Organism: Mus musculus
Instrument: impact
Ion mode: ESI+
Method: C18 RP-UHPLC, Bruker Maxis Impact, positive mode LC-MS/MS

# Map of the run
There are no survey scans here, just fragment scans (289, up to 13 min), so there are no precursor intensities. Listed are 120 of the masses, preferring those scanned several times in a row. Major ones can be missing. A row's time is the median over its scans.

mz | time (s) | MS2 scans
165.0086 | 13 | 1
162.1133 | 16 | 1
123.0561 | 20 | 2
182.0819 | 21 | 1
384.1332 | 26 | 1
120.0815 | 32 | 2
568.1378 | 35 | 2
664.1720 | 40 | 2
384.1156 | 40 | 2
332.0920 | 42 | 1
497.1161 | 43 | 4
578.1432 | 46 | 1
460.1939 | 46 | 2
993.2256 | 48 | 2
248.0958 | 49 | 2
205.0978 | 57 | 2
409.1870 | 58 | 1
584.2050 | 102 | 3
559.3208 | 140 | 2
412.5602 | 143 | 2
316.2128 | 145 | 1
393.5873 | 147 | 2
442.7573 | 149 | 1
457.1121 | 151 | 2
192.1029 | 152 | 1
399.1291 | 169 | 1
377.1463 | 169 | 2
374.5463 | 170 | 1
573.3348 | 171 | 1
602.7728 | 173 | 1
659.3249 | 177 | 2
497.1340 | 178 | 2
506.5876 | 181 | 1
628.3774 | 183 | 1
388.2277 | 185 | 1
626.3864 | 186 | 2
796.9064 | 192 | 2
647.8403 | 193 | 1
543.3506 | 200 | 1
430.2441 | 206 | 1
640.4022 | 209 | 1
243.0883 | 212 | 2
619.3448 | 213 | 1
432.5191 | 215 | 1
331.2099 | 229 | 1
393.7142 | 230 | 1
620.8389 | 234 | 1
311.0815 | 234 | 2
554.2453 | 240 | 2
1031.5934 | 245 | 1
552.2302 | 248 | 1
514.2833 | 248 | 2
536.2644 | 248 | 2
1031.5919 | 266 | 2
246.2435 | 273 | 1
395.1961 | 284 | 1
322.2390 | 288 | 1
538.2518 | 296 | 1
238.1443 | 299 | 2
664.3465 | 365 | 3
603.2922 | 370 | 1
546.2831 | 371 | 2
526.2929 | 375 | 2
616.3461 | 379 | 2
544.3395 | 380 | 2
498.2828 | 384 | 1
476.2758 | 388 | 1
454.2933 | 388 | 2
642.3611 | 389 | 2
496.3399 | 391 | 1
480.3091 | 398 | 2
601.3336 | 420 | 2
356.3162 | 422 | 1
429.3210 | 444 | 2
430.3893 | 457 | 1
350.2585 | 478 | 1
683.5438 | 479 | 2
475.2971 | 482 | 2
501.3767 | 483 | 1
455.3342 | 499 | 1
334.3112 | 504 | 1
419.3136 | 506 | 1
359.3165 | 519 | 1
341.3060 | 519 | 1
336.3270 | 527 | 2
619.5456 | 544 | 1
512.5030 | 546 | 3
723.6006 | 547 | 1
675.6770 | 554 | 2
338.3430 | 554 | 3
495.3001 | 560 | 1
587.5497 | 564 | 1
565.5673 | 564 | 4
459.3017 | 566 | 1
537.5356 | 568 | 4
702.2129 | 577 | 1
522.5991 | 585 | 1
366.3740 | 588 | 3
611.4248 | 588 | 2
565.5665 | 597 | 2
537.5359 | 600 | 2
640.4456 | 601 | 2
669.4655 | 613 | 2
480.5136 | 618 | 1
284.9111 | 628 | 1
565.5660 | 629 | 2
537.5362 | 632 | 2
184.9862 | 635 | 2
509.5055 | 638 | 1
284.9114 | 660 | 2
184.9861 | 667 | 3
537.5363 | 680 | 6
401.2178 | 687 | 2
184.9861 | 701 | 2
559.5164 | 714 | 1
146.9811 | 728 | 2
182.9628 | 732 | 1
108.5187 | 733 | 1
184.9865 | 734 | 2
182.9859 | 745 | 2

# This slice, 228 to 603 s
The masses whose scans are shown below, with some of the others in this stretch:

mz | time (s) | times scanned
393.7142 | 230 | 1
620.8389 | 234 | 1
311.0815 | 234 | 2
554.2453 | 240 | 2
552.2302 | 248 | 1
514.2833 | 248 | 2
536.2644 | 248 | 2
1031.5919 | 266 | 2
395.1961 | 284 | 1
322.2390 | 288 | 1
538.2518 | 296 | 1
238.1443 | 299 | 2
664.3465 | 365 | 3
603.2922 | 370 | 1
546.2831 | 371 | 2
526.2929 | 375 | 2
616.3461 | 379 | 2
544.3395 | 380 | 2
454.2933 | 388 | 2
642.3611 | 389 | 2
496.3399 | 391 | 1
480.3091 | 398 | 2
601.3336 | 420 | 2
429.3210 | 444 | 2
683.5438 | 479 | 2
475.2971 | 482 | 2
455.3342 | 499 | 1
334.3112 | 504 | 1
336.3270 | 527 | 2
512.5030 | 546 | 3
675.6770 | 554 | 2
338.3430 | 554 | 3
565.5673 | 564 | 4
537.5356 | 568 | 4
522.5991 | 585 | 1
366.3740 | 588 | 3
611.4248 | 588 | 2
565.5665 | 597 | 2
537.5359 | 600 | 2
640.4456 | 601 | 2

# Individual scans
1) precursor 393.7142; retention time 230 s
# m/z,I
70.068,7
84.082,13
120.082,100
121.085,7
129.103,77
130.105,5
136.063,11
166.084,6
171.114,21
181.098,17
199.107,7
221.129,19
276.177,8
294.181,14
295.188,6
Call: Fragments with one fitting formula: 120.082 C8H10N+, 84.082 C5H10N+. No confident formula. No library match.

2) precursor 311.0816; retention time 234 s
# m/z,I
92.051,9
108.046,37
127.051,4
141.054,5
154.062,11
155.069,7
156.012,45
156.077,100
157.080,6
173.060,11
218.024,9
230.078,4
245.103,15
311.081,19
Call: [M+H]+ of C12H14N4O4S, probably Sulfadimethoxine, COc1cc(NS(=O)(=O)c2ccc(N)cc2)nc(OC)n1.
Possible structures for C12H14N4O4S [M+H]+ (probability):
Sulfadimethoxine, COc1cc(NS(=O)(=O)c2ccc(N)cc2)nc(OC)n1: 79%
sulphamoprine, COc1cc(OC)nc(NS(=O)(=O)c2ccc(N)cc2)n1: 9%
Sulfadoxine, COc1ncnc(NS(=O)(=O)c2ccc(N)cc2)c1OC: 5%
none of these: 7%
Assigned peaks:
311.081 precursor
245.103 C12H13N4O2+ (H2O2S lost)
218.024 C6H8N3O4S+ (C6H7N lost)
156.077 C6H10N3O2+ (C6H5NO2S lost)
156.012 C6H6NO2S+ (C6H9N3O2 lost)
154.062 C6H8N3O2+ (C6H7NO2S lost)
127.051 C5H7N2O2+ (C7H8N2O2S lost)
108.046 C6H6NO+
92.051 C6H6N+

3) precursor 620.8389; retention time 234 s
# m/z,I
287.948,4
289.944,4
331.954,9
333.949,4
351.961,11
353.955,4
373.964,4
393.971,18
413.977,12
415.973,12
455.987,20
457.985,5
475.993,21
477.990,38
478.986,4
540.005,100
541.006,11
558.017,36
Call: Likely inorganic or metal-containing ion.

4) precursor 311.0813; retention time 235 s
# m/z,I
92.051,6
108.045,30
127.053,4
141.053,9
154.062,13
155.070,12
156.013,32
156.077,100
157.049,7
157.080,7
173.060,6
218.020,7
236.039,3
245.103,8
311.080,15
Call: [M+H]+ of C12H14N4O4S, probably Sulfadimethoxine, COc1cc(NS(=O)(=O)c2ccc(N)cc2)nc(OC)n1.
Possible structures for C12H14N4O4S [M+H]+ (probability):
Sulfadimethoxine, COc1cc(NS(=O)(=O)c2ccc(N)cc2)nc(OC)n1: 78%
sulphamoprine, COc1cc(OC)nc(NS(=O)(=O)c2ccc(N)cc2)n1: 9%
Sulfadoxine, COc1ncnc(NS(=O)(=O)c2ccc(N)cc2)c1OC: 5%
none of these: 8%
Assigned peaks:
311.080 precursor
245.103 C12H13N4O2+ (H2O2S lost)
157.049 C7H9O4+ (C5H6N4S lost)
156.077 C6H10N3O2+ (C6H5NO2S lost)
156.013 C6H6NO2S+ (C6H9N3O2 lost)
155.070 C8H11O3+ (C4H4N4OS lost)
154.062 C6H8N3O2+ (C6H7NO2S lost)
108.045 C6H6NO+
92.051 C6H6N+

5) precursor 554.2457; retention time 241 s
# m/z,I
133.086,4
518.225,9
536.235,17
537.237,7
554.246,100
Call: Tentative composition C28H36N5O5S+.
Possible structures for C28H35N5O5S [M+H]+ (probability):
CC(C)(O)Cn1c(CO)nc2c(Nc3ccccc3)nc3cc(CCC(=O)N4CCS(O)(O)CC4)ccc3c21: 33%
none of these: 67%
Assigned peaks:
554.246 precursor
536.235 C28H34N5O4S+ (H2O lost)
518.225 C28H32N5O3S+ (2 H2O lost)

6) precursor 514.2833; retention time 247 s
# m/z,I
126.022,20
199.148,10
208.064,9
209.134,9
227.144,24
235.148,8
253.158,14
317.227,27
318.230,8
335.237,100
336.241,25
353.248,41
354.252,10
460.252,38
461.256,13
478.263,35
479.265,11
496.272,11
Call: [M+H]+ of C26H43NO7S, probably 7-oxo-taurodeoxycholate, CC(CCC(=O)NCCS(=O)(=O)O)C1CCC2C3C(=O)CC4CC(O)CCC4(C)C3CC(O)C12C.
Possible structures for C26H43NO7S [M+H]+ (probability):
7-oxo-taurodeoxycholate, CC(CCC(=O)NCCS(=O)(=O)O)C1CCC2C3C(=O)CC4CC(O)CCC4(C)C3CC(O)C12C: 70%
none of these: 30%
Assigned peaks:
496.272 C26H42NO6S+ (H2O lost)
478.263 C26H40NO5S+ (2 H2O lost)
460.252 C26H38NO4S+ (3 H2O lost)
353.248 C24H33O2+
335.237 C24H31O+
317.227 C24H29+
253.158 C18H21O+
235.148 C18H19+
227.144 C16H19O+
209.134 C16H17+
208.064 C7H14NO4S+
199.148 C15H19+
126.022 C2H8NO3S+

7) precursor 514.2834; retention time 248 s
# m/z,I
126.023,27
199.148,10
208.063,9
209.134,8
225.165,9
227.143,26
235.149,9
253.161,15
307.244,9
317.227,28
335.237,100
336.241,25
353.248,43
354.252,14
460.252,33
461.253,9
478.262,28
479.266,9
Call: [M+H]+ of C26H43NO7S, probably 7-oxo-taurodeoxycholate, CC(CCC(=O)NCCS(=O)(=O)O)C1CCC2C3C(=O)CC4CC(O)CCC4(C)C3CC(O)C12C.
Possible structures for C26H43NO7S [M+H]+ (probability):
7-oxo-taurodeoxycholate, CC(CCC(=O)NCCS(=O)(=O)O)C1CCC2C3C(=O)CC4CC(O)CCC4(C)C3CC(O)C12C: 70%
none of these: 30%
Assigned peaks:
478.262 C26H40NO5S+ (2 H2O lost)
460.252 C26H38NO4S+ (3 H2O lost)
353.248 C24H33O2+
335.237 C24H31O+
317.227 C24H29+
307.244 C23H31+
253.161 C18H21O+
235.149 C18H19+
227.143 C16H19O+
225.165 C17H21+
209.134 C16H17+
208.063 C7H14NO4S+
199.148 C15H19+
126.023 C2H8NO3S+

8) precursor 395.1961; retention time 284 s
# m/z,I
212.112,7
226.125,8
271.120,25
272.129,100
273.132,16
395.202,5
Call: Tentative composition C23H27N2O4+. A better scan would help confirm this.
Assigned peaks:
395.202 precursor
272.129 C16H18NO3+ (C7H9NO lost)
271.120 C16H17NO3+•

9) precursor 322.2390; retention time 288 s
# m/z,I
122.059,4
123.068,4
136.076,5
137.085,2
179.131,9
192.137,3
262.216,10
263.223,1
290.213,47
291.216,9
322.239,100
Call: Tentatively methyl 12-(5-hydroxy-6-methyl-2-pyridinyl)dodecanoate, COC(=O)CCCCCCCCCCCc1ccc(O)c(C)n1 or a related isomer (C19H31NO3, [M+H]+).
Possible structures for C19H31NO3 [M+H]+ (probability):
methyl 12-(5-hydroxy-6-methyl-2-pyridinyl)dodecanoate, COC(=O)CCCCCCCCCCCc1ccc(O)c(C)n1: 27%
none of these: 73%
Assigned peaks:
322.239 precursor
290.213 C18H28NO2+ (CH4O lost)
262.216 C17H28NO+ (C2H4O2 lost)
179.131 C11H17NO+•
136.076 C8H10NO+ (C11H22O2 lost)

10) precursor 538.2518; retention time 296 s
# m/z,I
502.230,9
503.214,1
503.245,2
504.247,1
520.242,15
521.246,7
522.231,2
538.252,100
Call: Mass differences fit H2O to 520.242, 2 H2O to 502.230. Formula candidates: C23H40NO13+, score 0.80; C27H42NO6P2+, score 0.11. The first would be C23H39NO13 as [M+H]+. If C23H40NO13+: fragment formulas: 520.242 C23H38NO12+, 503.214 C23H35O12+, 502.230 C23H36NO11+. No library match.

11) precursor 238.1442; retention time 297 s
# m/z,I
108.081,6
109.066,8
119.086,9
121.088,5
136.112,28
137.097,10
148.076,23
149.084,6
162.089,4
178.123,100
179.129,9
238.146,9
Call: C13H20NO3+; most likely C13H19NO3 as [M+H]+. No structure assigned.
Assigned peaks:
238.146 precursor
178.123 C11H16NO+ (C2H4O2 lost)
148.076 C9H10NO+ (C4H10O2 lost)
137.097 C9H13O+ (C4H7NO2 lost)
136.112 C9H14N+ (C4H6O3 lost)
121.088 C5H13O3+ (C8H7N lost)
119.086 C9H11+ (C4H9NO3 lost)
109.066 C7H9O+ (C6H11NO2 lost)
108.081 C7H10N+ (C6H10O3 lost)

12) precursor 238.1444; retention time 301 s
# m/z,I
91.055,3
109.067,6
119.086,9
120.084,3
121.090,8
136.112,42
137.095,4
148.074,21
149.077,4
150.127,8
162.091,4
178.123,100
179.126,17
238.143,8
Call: C13H20NO3+; most likely C13H19NO3 as [M+H]+. No structure assigned.
Assigned peaks:
238.143 precursor
178.123 C11H16NO+ (C2H4O2 lost)
136.112 C9H14N+ (C4H6O3 lost)
119.086 C9H11+ (C4H9NO3 lost)

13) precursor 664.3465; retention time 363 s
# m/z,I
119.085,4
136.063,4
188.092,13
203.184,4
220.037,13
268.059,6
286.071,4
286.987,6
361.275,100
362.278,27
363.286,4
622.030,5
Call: C31H55NO12P+; most likely C31H54NO12P as [M+H]+. No structure assigned.
Possible structures for C31H54NO12P [M+H]+ (probability):
CCCCCC=CCC=CCC=CCC=CCCCC(=O)OC(CO)COP(=O)(O)OCCNCC1(O)OCC(O)C(O)C1O (in silico): 15%
CCCCCC=CCC=CCC=CCC=CCCCC(=O)OCC(O)COP(=O)(O)OCCNCC1(O)OCC(O)C(O)C1O (in silico): 6%
none of these: 79%
Assigned peaks:
361.275 C23H37O3+
268.059 C8H15NO7P+
220.037 C7H11NO5P+
188.092 C8H14NO4+

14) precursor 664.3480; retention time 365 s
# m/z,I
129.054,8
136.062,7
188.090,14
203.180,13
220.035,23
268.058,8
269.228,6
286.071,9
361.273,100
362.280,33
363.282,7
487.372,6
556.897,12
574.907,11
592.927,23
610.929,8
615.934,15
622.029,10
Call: Tentative composition C31H55NO12P+. A better scan would help confirm this.
Assigned peaks:
361.273 C23H37O3+
269.228 C20H29+
268.058 C8H15NO7P+
203.180 C15H23+
136.062 C4H10NO4+
129.054 C6H9O3+

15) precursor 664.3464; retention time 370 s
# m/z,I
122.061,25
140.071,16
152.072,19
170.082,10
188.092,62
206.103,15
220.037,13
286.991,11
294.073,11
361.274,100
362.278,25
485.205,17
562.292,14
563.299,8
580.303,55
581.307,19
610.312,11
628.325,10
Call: C31H55NO12P+; most likely C31H54NO12P as [M+H]+. No structure assigned.
Possible structures for C31H54NO12P [M+H]+ (probability):
CCCCCC=CCC=CCC=CCC=CCCCC(=O)OC(CO)COP(=O)(O)OCCNCC1(O)OCC(O)C(O)C1O (in silico): 13%
CCCCCC=CCC=CCC=CCC=CCCCC(=O)OCC(O)COP(=O)(O)OCCNCC1(O)OCC(O)C(O)C1O (in silico): 6%
none of these: 81%
Assigned peaks:
628.325 C31H51NO10P+ (2 H2O lost)
610.312 C28H51O12P+•
563.299 C27H48O10P+ (C4H7NO2 lost)
361.274 C23H37O3+
220.037 C7H11NO5P+
206.103 C8H16NO5+
188.092 C8H14NO4+
170.082 C8H12NO3+
152.072 C8H10NO2+
140.071 C7H10NO2+
122.061 C7H8NO+

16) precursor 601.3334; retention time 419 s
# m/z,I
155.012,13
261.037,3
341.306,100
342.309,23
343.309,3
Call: Probably LPI 18:0, C27H53O12P, as [M+H]+.
Assigned peaks:
341.306 C21H41O3+
155.012 C3H8O5P+

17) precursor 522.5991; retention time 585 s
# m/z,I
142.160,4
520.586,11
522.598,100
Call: Composition C36H76N+; not identified further. A better scan would help confirm this.

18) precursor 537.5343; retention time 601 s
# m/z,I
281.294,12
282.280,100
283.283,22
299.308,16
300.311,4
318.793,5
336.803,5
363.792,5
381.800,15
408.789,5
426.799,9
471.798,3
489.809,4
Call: Tentatively N-[2-(hexadecanoylamino)ethyl]hexadecanamide, CCCCCCCCCCCCCCCC(=O)NCCNC(=O)CCCCCCCCCCCCCCC or a related isomer (C34H68N2O2, [M+H]+). Likely class: Fatty Acyls.
Assigned peaks:
299.308 C18H39N2O+
282.280 C18H36NO+

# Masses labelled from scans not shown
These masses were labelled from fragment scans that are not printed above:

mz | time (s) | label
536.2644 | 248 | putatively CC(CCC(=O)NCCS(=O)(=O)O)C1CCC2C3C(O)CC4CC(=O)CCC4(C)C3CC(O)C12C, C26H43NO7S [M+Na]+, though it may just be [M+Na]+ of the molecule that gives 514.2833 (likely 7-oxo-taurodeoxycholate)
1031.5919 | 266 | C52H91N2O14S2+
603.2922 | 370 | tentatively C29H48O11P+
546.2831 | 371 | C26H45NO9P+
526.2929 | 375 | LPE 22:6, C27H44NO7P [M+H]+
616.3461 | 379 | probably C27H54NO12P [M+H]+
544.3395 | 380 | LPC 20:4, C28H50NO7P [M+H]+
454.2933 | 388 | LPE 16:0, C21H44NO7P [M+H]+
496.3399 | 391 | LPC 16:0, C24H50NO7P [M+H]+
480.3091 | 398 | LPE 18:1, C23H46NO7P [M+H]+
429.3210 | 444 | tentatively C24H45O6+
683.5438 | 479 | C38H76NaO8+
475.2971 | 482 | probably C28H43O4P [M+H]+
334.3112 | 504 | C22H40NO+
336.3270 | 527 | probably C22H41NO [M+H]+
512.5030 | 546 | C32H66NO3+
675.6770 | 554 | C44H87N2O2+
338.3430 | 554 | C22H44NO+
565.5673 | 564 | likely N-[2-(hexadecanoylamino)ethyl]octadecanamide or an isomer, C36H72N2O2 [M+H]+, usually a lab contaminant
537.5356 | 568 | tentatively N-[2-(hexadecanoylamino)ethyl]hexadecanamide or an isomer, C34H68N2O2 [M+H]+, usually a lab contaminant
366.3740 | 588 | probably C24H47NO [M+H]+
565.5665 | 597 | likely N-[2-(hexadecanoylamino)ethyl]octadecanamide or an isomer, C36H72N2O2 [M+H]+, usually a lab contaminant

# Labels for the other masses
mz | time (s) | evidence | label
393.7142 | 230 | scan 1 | no label
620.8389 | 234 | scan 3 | probably an inorganic or metal-containing ion
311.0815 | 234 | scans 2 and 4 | likely Sulfadimethoxine, C12H14N4O4S [M+H]+, often an added standard
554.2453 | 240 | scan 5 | tentatively C28H36N5O5S+
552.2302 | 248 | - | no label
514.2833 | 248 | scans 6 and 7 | likely 7-oxo-taurodeoxycholate, C26H43NO7S [M+H]+
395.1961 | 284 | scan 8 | tentatively C23H27N2O4+
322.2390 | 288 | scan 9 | tentatively methyl 12-(5-hydroxy-6-methyl-2-pyridinyl)dodecanoate or an isomer, C19H31NO3 [M+H]+
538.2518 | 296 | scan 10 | no label
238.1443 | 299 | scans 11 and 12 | probably C13H19NO3 [M+H]+
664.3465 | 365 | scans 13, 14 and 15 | probably C31H54NO12P [M+H]+
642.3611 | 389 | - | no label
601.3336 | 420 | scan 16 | likely LPI 18:0, C27H53O12P [M+H]+
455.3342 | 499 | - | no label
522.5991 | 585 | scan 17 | probably C36H76N+
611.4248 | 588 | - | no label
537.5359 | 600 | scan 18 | tentatively N-[2-(hexadecanoylamino)ethyl]hexadecanamide or an isomer, C34H68N2O2 [M+H]+, usually a lab contaminant
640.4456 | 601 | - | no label